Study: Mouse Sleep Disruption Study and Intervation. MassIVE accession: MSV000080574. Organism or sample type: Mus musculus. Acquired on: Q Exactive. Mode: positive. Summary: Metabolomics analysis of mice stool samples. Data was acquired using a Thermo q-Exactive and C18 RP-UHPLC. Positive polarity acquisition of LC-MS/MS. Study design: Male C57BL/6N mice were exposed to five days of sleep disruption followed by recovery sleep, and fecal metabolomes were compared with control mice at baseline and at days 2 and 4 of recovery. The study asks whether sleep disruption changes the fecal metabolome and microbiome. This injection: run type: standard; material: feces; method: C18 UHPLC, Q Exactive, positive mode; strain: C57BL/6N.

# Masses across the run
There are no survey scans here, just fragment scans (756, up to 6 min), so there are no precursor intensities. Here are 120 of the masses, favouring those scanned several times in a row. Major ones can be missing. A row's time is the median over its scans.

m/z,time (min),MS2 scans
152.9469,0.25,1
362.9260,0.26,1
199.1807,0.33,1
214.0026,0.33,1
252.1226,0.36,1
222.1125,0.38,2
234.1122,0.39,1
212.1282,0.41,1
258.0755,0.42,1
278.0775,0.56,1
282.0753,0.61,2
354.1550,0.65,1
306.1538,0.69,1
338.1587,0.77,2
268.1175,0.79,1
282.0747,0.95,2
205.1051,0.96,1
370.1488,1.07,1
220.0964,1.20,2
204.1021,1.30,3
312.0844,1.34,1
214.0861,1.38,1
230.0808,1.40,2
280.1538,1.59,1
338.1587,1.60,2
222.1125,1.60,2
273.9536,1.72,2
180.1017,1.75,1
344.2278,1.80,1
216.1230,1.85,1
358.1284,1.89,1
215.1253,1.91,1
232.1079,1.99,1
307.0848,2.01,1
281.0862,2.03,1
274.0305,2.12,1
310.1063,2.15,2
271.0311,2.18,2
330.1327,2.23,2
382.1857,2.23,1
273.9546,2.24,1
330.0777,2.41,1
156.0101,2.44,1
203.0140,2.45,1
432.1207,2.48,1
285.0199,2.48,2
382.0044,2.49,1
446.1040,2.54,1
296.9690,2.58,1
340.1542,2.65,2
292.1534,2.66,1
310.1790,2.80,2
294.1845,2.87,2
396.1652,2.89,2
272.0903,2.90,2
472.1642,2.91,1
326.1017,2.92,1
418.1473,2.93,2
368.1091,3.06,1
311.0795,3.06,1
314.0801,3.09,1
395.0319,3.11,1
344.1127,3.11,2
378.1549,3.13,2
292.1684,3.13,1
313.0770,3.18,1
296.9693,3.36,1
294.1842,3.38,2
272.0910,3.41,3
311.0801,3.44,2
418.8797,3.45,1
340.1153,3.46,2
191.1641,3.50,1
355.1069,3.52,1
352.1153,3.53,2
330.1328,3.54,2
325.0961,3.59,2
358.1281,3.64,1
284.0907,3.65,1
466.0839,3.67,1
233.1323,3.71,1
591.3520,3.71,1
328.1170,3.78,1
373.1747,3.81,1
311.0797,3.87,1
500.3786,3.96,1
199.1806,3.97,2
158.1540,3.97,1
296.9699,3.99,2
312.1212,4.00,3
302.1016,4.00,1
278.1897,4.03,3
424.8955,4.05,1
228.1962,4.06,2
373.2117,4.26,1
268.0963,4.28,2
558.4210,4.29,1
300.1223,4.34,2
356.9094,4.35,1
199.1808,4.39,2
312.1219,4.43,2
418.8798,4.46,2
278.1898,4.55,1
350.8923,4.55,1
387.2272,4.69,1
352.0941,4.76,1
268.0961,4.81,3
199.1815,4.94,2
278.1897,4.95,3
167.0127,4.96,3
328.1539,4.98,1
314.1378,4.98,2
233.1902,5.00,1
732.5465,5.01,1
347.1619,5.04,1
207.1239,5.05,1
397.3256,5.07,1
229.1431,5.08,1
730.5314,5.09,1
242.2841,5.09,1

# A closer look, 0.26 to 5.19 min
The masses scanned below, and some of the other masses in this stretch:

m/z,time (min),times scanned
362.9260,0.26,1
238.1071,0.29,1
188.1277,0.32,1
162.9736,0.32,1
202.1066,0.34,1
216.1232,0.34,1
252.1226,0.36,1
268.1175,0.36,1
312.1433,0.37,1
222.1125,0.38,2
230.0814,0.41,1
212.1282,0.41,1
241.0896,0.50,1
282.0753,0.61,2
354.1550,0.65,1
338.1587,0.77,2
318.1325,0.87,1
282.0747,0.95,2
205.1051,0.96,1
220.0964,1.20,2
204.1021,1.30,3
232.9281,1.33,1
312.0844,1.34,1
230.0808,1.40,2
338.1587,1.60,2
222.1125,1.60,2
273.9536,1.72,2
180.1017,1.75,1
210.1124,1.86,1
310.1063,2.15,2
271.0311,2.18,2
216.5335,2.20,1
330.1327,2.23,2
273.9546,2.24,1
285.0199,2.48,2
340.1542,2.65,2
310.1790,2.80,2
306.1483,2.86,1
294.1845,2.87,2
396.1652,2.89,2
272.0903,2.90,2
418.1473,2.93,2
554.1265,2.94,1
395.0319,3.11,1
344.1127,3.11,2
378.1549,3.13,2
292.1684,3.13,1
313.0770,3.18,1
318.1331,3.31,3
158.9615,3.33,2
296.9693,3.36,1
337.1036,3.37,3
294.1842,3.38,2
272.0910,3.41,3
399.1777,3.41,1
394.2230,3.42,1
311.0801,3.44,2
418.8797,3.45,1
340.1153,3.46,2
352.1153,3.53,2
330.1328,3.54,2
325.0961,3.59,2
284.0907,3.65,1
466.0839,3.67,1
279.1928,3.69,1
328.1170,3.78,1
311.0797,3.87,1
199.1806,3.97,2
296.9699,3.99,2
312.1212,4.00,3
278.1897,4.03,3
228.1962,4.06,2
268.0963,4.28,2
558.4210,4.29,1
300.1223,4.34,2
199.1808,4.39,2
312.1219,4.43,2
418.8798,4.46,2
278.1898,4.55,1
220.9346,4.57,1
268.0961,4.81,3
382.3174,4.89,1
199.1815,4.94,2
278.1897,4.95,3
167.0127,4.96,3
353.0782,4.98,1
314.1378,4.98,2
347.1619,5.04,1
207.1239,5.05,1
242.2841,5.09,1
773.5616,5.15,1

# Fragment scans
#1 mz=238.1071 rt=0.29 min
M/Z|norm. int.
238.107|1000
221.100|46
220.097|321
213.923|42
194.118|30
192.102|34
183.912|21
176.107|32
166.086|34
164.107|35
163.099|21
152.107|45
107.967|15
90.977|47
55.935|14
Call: Likely formula C12H15NO4 ([M+H]+, ion C12H16NO4+). (p = 0.76).
Annotated peaks: 152.107 = C9H14NO+; 164.107 = C10H14NO+; 166.086 = C9H12NO2+; 176.107 = C11H14NO+; 192.102 = C11H14NO2+; 194.118 = C11H16NO2+; 220.097 = C12H14NO3+; 238.107 = C12H16NO4+ precursor

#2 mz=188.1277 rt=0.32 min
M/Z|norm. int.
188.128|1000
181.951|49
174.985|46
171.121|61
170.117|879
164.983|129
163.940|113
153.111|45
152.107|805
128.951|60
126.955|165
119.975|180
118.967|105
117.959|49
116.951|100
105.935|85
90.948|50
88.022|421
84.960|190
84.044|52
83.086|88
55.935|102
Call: Likely formula C9H17NO3 ([M+H]+, ion C9H18NO3+). (p = 0.87).
Annotated peaks: 83.086 = C6H11+; 84.044 = C4H6NO+; 152.107 = C9H14NO+; 170.117 = C9H16NO2+; 188.128 = C9H18NO3+ precursor

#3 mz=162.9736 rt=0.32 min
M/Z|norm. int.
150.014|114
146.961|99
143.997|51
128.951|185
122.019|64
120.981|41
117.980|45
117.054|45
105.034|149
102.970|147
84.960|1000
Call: Likely inorganic or metal-containing ion. (p = 0.80)

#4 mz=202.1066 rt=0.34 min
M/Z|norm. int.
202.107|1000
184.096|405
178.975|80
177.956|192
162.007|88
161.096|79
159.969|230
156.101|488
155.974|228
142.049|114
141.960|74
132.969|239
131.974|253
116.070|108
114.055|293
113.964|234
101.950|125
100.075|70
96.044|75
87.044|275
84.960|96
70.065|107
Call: Likely formula C9H15NO4 ([M+H]+, ion C9H16NO4+). (p = 0.98).
Annotated peaks: 70.065 = C4H8N+; 87.044 = C4H7O2+; 96.044 = C5H6NO+; 100.075 = C5H10NO+; 114.055 = C5H8NO2+; 116.070 = C5H10NO2+; 142.049 = C6H8NO3+; 156.101 = C8H14NO2+; 184.096 = C9H14NO3+; 202.107 = C9H16NO4+ precursor

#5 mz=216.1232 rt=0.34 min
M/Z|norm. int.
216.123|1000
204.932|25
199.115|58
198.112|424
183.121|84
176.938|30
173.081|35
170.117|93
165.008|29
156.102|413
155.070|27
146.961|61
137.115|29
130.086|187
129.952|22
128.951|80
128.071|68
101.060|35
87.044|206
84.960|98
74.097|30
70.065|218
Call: Likely formula C10H17NO4 ([M+H]+, ion C10H18NO4+). (p = 0.93).
Annotated peaks: 70.065 = C4H8N+; 74.097 = C4H12N+; 87.044 = C4H7O2+; 101.060 = C5H9O2+; 128.071 = C6H10NO2+; 130.086 = C6H12NO2+; 155.070 = C8H11O3+; 156.102 = C8H14NO2+; 170.117 = C9H16NO2+; 173.081 = C8H13O4+; 198.112 = C10H16NO3+; 216.123 = C10H18NO4+ precursor

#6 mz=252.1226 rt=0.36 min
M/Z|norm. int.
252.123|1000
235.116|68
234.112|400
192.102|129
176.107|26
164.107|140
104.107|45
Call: Likely formula C13H17NO4 ([M+H]+, ion C13H18NO4+). (p = 0.95).
Annotated peaks: 104.107 = C5H14NO+; 164.107 = C10H14NO+; 176.107 = C11H14NO+; 192.102 = C11H14NO2+; 234.112 = C13H16NO3+; 252.123 = C13H18NO4+ precursor
Possible structures for C13H17NO4 [M+H]+ (probability): 5% methyl 2-hydroxy-2-(3-morpholin-4-ylphenyl)acetate, COC(=O)C(O)c1cccc(N2CCOCC2)c1; 5% methyl 2-hydroxy-2-(2-morpholin-4-ylphenyl)acetate, COC(=O)C(O)c1ccccc1N1CCOCC1; 90% not listed

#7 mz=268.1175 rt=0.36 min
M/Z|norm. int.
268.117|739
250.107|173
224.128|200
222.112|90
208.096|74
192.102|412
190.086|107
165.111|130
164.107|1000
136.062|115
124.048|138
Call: Likely formula C13H17NO5 ([M+H]+, ion C13H18NO5+). (p = 0.95).
Annotated peaks: 164.107 = C10H14NO+; 190.086 = C11H12NO2+; 192.102 = C11H14NO2+; 208.096 = C11H14NO3+; 222.112 = C12H16NO3+; 224.128 = C12H18NO3+; 250.107 = C13H16NO4+; 268.117 = C13H18NO5+ precursor

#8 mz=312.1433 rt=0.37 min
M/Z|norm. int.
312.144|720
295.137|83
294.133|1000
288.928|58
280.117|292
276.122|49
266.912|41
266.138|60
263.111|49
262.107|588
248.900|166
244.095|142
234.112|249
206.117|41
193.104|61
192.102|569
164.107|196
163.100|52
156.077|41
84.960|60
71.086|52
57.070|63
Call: Level 4: C15H21NO6 | [M+H]+.
Annotated peaks: 57.070 = C4H9+; 71.086 = C5H11+; 164.107 = C10H14NO+; 192.102 = C11H14NO2+; 206.117 = C12H16NO2+; 234.112 = C13H16NO3+; 244.095 = C14H14NO3+; 262.107 = C14H16NO4+; 266.138 = C14H20NO4+; 276.122 = C15H18NO4+; 280.117 = C14H18NO5+; 294.133 = C15H20NO5+; 312.144 = C15H22NO6+ precursor

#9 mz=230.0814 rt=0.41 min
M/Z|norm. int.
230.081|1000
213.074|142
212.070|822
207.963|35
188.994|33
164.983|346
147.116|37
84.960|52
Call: Likely formula C13H11NO3 ([M+H]+, ion C13H12NO3+). (p = 0.93).
Annotated peaks: 212.070 = C13H10NO2+; 230.081 = C13H12NO3+ precursor

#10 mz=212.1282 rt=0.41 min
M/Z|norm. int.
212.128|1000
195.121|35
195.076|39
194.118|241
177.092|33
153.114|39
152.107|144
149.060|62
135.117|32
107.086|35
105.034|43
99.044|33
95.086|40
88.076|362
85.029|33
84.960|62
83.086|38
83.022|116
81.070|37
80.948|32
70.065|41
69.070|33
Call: The ion is C11H18NO3+. (p = 0.93).
Annotated peaks: 69.070 = C5H9+; 70.065 = C4H8N+; 81.070 = C6H9+; 83.086 = C6H11+; 88.076 = C4H10NO+; 95.086 = C7H11+; 99.044 = C5H7O2+; 105.034 = C7H5O+; 107.086 = C8H11+; 135.117 = C10H15+; 149.060 = C9H9O2+; 152.107 = C9H14NO+; 177.092 = C11H13O2+; 194.118 = C11H16NO2+; 212.128 = C11H18NO3+ precursor

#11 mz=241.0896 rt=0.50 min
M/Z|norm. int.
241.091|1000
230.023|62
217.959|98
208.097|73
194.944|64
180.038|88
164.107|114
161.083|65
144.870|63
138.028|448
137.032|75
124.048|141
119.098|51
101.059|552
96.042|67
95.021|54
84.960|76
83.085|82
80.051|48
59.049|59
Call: Unknown.

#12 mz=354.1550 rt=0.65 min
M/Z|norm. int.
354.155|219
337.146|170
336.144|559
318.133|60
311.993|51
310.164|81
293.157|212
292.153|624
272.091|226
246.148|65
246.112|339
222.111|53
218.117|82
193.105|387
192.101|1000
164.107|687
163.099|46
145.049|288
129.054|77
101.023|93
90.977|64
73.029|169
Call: Likely formula C17H23NO7 ([M+H]+, ion C17H24NO7+). (p = 0.96).
Annotated peaks: 73.029 = C3H5O2+; 101.023 = C4H5O3+; 129.054 = C6H9O3+; 145.049 = C6H9O4+; 164.107 = C10H14NO+; 192.101 = C11H14NO2+; 218.117 = C13H16NO2+; 222.111 = C12H16NO3+; 246.112 = C14H16NO3+; 246.148 = C15H20NO2+; 272.091 = C15H14NO4+; 292.153 = C16H22NO4+; 310.164 = C16H24NO5+; 318.133 = C17H20NO5+; 336.144 = C17H22NO6+; 354.155 = C17H24NO7+ precursor

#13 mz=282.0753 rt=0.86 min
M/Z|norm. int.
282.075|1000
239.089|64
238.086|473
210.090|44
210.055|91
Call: Likely formula C16H11NO4 ([M+H]+, ion C16H12NO4+). (p = 0.81).
Annotated peaks: 210.055 = C13H8NO2+; 210.090 = C14H12NO+; 238.086 = C15H12NO2+; 282.075 = C16H12NO4+ precursor

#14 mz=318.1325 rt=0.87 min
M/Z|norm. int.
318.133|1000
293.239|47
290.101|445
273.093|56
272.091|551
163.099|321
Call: Likely formula C17H19NO5 ([M+H]+, ion C17H20NO5+). (p = 0.85).
Annotated peaks: 163.099 = C10H13NO+•; 272.091 = C15H14NO4+; 290.101 = C15H16NO5+; 318.133 = C17H20NO5+ precursor

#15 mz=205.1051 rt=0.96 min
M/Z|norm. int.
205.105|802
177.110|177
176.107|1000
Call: Tentative composition C12H14NO2+. The selected precursor is its M+1 isotope peak. (p = 0.82)

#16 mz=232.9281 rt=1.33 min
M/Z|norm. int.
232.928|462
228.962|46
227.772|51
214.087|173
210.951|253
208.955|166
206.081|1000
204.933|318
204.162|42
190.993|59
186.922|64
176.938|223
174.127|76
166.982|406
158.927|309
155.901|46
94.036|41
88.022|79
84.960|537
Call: Likely inorganic or metal-containing ion. (p = 0.80)

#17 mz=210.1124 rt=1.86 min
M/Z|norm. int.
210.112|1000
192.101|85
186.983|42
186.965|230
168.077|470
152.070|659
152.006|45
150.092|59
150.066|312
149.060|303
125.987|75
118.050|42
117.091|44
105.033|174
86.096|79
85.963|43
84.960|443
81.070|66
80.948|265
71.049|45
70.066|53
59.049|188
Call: Tentatively N,N-bis(2-hydroxyethyl)benzamide, O=C(c1ccccc1)N(CCO)CCO (C11H15NO3, [M+H]+). A better scan would help confirm this. (p = 0.58).
Annotated peaks: 59.049 = C3H7O+; 70.066 = C4H8N+; 71.049 = C4H7O+; 81.070 = C6H9+; 86.096 = C5H12N+; 105.033 = C7H5O+; 117.091 = C6H13O2+; 118.050 = C4H8NO3+; 149.060 = C9H9O2+; 150.092 = C9H12NO+; 152.070 = C8H10NO2+; 168.077 = C9H12O3+•; 192.101 = C11H14NO2+; 210.112 = C11H16NO3+ precursor
Possible structures for C11H15NO3 [M+H]+ (probability): 58% N,N-bis(2-hydroxyethyl)benzamide, O=C(c1ccccc1)N(CCO)CCO; 3% 2-(2-aminoethoxy)ethyl benzoate, NCCOCCOC(=O)c1ccccc1; 39% not listed

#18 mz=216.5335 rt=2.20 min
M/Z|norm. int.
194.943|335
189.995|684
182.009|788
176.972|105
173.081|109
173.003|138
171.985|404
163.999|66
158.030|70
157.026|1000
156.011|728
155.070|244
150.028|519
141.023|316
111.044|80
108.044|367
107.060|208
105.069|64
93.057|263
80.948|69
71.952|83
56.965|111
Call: Unassigned.

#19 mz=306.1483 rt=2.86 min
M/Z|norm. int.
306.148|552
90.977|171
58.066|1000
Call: Tentative composition C20H20NO2+. This ion alone may not settle the call. (p = 0.85).
Annotated peaks: 58.066 = C3H8N+; 306.148 = C20H20NO2+ precursor

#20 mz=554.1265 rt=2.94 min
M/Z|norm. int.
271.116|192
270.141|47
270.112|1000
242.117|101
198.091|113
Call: Ranked ion formulas (unconfirmed): C25H25NNaO12+, score 0.25.

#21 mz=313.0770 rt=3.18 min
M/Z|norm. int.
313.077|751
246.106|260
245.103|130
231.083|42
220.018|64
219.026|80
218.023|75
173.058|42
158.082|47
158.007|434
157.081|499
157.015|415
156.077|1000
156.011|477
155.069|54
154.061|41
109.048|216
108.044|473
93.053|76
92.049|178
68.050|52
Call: Unassigned.

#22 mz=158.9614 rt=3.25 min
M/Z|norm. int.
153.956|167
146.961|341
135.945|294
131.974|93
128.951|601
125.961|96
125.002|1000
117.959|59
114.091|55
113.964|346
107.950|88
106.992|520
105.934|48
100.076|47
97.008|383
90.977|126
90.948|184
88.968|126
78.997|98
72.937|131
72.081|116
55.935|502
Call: Likely salt cluster ion. (p = 0.80)

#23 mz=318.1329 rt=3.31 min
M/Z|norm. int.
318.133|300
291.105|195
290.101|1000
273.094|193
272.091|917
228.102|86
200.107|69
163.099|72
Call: Likely formula C17H19NO5 ([M+H]+, ion C17H20NO5+). (p = 0.88).
Annotated peaks: 200.107 = C13H14NO+; 228.102 = C14H14NO2+; 272.091 = C15H14NO4+; 290.101 = C15H16NO5+; 318.133 = C17H20NO5+ precursor

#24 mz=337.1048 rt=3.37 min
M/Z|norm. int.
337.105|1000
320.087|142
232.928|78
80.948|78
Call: Tentative composition C20H17O5+. A better scan would help confirm this.

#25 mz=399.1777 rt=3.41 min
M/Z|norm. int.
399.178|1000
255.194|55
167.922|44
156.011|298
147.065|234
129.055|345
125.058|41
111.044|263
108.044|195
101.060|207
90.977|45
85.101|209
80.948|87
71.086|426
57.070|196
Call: [M+Na]+ of C21H28O6, probably Bisphenol A bis(2,3-dihydroxypropyl) ether, CC(C)(c1ccc(OCC(O)CO)cc1)c1ccc(OCC(O)CO)cc1. This ion alone may not settle the call. (p = 0.74).
Annotated peaks: 57.070 = C4H9+; 71.086 = C5H11+; 85.101 = C6H13+; 101.060 = C5H9O2+; 111.044 = C6H7O2+; 125.058 = C5H10NaO2+; 129.055 = C6H9O3+; 147.065 = C6H11O4+; 399.178 = C21H28NaO6+ precursor

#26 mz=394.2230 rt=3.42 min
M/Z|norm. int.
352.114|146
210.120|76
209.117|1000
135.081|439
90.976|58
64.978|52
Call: Comes out with scan 25, and together they fit one molecule, C21H28O6, as [M+Na]+ there and [M+NH4]+ here. [M+NH4]+ of C21H28O6, probably Bisphenol A bis(2,3-dihydroxypropyl) ether, CC(C)(c1ccc(OCC(O)CO)cc1)c1ccc(OCC(O)CO)cc1. (p = 0.78). Class: Benzene and substituted derivatives. A better scan would help confirm this.
Annotated peaks: 135.081 = C9H11O+; 209.117 = C12H17O3+
Possible structures for C21H28O6 [M+NH4]+ (probability): 78% Bisphenol A bis(2,3-dihydroxypropyl) ether, CC(C)(c1ccc(OCC(O)CO)cc1)c1ccc(OCC(O)CO)cc1; 22% not listed

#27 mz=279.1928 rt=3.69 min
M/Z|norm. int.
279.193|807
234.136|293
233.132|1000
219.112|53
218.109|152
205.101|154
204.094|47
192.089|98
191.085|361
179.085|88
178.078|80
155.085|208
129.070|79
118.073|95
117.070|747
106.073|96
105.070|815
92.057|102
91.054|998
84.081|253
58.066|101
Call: No confident match or formula.

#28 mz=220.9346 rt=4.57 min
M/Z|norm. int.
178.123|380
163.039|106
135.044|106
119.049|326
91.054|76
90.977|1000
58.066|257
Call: Unassigned.

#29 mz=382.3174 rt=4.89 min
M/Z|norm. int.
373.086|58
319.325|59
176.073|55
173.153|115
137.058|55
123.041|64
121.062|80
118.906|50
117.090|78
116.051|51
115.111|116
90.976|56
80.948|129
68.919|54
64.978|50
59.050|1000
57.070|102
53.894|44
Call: Unassigned.

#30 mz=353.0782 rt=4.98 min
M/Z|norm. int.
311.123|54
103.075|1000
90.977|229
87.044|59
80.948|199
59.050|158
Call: No annotation.

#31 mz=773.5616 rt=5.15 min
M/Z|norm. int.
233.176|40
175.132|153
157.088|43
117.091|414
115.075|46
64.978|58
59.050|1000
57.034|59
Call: [M+H]+ of C39H80O14, probably CC(O)COC(C)COC(C)COC(C)COC(C)COC(C)COC(C)COC(C)COC(C)COC(C)COC(C)COC(C)COC(C)CO. (p = 0.76).
Annotated peaks: 57.034 = C3H5O+; 59.050 = C3H7O+; 115.075 = C6H11O2+; 117.091 = C6H13O2+; 175.132 = C9H19O3+; 233.176 = C12H25O4+
Possible structures for C39H80O14 [M+H]+ (probability): 76% CC(O)COC(C)COC(C)COC(C)COC(C)COC(C)COC(C)COC(C)COC(C)COC(C)COC(C)COC(C)COC(C)CO; 24% not listed

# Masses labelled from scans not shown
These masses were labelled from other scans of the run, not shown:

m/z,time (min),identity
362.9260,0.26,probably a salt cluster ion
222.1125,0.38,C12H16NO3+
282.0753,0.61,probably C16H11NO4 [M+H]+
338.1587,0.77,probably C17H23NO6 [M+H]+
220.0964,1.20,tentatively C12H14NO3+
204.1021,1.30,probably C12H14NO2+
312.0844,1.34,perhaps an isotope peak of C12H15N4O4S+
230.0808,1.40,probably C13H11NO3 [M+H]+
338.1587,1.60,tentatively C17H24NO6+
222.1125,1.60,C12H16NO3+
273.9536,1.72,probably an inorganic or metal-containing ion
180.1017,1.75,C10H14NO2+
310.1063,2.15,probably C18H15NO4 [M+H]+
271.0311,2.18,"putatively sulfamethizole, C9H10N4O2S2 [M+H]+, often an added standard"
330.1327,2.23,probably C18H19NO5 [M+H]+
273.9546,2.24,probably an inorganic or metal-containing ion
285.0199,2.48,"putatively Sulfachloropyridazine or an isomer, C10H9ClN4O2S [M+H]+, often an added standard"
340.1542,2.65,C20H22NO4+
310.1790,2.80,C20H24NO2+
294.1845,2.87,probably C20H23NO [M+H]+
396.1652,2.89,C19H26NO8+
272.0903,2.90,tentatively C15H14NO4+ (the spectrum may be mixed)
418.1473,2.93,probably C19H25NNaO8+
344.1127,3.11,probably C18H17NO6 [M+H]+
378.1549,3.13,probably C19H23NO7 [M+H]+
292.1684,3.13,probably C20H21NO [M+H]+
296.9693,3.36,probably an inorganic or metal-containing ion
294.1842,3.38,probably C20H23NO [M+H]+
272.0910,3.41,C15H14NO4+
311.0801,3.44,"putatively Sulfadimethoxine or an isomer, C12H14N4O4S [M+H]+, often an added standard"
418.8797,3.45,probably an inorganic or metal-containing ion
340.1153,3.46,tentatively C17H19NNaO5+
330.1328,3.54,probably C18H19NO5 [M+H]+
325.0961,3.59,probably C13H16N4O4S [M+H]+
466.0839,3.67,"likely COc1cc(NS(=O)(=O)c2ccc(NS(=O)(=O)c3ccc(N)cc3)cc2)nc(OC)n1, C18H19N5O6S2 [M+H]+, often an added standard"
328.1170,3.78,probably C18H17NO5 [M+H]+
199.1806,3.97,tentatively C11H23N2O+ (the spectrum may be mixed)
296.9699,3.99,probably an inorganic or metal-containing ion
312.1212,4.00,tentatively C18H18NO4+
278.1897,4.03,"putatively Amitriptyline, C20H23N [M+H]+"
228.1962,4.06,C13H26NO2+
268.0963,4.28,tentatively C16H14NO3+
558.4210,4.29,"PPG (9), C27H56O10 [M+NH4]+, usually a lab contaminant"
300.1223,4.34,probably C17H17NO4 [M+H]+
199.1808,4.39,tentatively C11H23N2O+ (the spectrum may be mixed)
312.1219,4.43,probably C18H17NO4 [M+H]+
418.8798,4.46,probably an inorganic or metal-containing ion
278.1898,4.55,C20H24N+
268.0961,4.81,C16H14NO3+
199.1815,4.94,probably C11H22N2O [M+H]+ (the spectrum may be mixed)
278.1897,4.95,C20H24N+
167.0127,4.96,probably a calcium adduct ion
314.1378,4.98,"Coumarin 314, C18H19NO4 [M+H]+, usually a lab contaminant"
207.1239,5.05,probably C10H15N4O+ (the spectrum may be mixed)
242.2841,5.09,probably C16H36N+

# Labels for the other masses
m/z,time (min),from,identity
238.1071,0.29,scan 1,probably C12H15NO4 [M+H]+
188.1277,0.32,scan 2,probably C9H17NO3 [M+H]+
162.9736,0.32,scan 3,probably an inorganic or metal-containing ion
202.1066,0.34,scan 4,probably C9H15NO4 [M+H]+
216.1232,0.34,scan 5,probably C10H17NO4 [M+H]+
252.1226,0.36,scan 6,probably C13H17NO4 [M+H]+
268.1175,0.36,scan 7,probably C13H17NO5 [M+H]+
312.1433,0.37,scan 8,probably C15H21NO6 [M+H]+
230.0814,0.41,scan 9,probably C13H11NO3 [M+H]+
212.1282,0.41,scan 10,C11H18NO3+
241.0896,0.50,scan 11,no label
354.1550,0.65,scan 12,probably C17H23NO7 [M+H]+
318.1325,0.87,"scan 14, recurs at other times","probably C17H19NO5 [M+H]+ (perhaps background, or a peak's tail)"
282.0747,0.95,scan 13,probably C16H11NO4 [M+H]+
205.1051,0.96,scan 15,perhaps an isotope peak of C12H14NO2+
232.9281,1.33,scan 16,probably an inorganic or metal-containing ion
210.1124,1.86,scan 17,"tentatively N,N-bis(2-hydroxyethyl)benzamide, C11H15NO3 [M+H]+, usually a lab contaminant"
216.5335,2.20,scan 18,no label
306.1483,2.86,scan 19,tentatively C20H20NO2+
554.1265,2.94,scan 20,no label
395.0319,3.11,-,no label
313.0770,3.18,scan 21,no label
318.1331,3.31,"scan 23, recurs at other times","probably C17H19NO5 [M+H]+ (perhaps background, or a peak's tail)"
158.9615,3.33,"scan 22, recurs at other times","probably a salt cluster ion (perhaps background, or a peak's tail)"
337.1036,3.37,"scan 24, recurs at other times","tentatively C20H17O5+ (perhaps background, or a peak's tail)"
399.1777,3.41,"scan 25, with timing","probably [M+Na]+ of the molecule that gives 394.2230 (likely Bisphenol A bis(2,3-dihydroxypropyl) ether), usually a lab contaminant"
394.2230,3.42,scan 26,"likely Bisphenol A bis(2,3-dihydroxypropyl) ether, C21H28O6 [M+NH4]+, usually a lab contaminant"
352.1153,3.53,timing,probably [M+Na]+ of the molecule that gives 330.1328 (C18H19NO5)
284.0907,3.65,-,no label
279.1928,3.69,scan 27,no label
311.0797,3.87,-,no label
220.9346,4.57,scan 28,no label
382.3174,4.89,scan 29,no label
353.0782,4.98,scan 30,no label
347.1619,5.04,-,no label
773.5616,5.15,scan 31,"likely CC(O)COC(C)COC(C)COC(C)COC(C)COC(C)COC(C)COC(C)COC(C)COC(C)COC(C)COC(C)COC(C)CO, C39H80O14 [M+H]+, usually a lab contaminant"

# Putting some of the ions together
- At 3.42 min, 2 masses probably come from one molecule, likely Bisphenol A bis(2,3-dihydroxypropyl) ether (C21H28O6), usually a lab contaminant: 394.2230 [M+NH4]+ and 399.1777 [M+Na]+.
- At 3.54 min, 2 masses probably come from one molecule, C18H19NO5: 330.1328 [M+H]+ and 352.1153 [M+Na]+.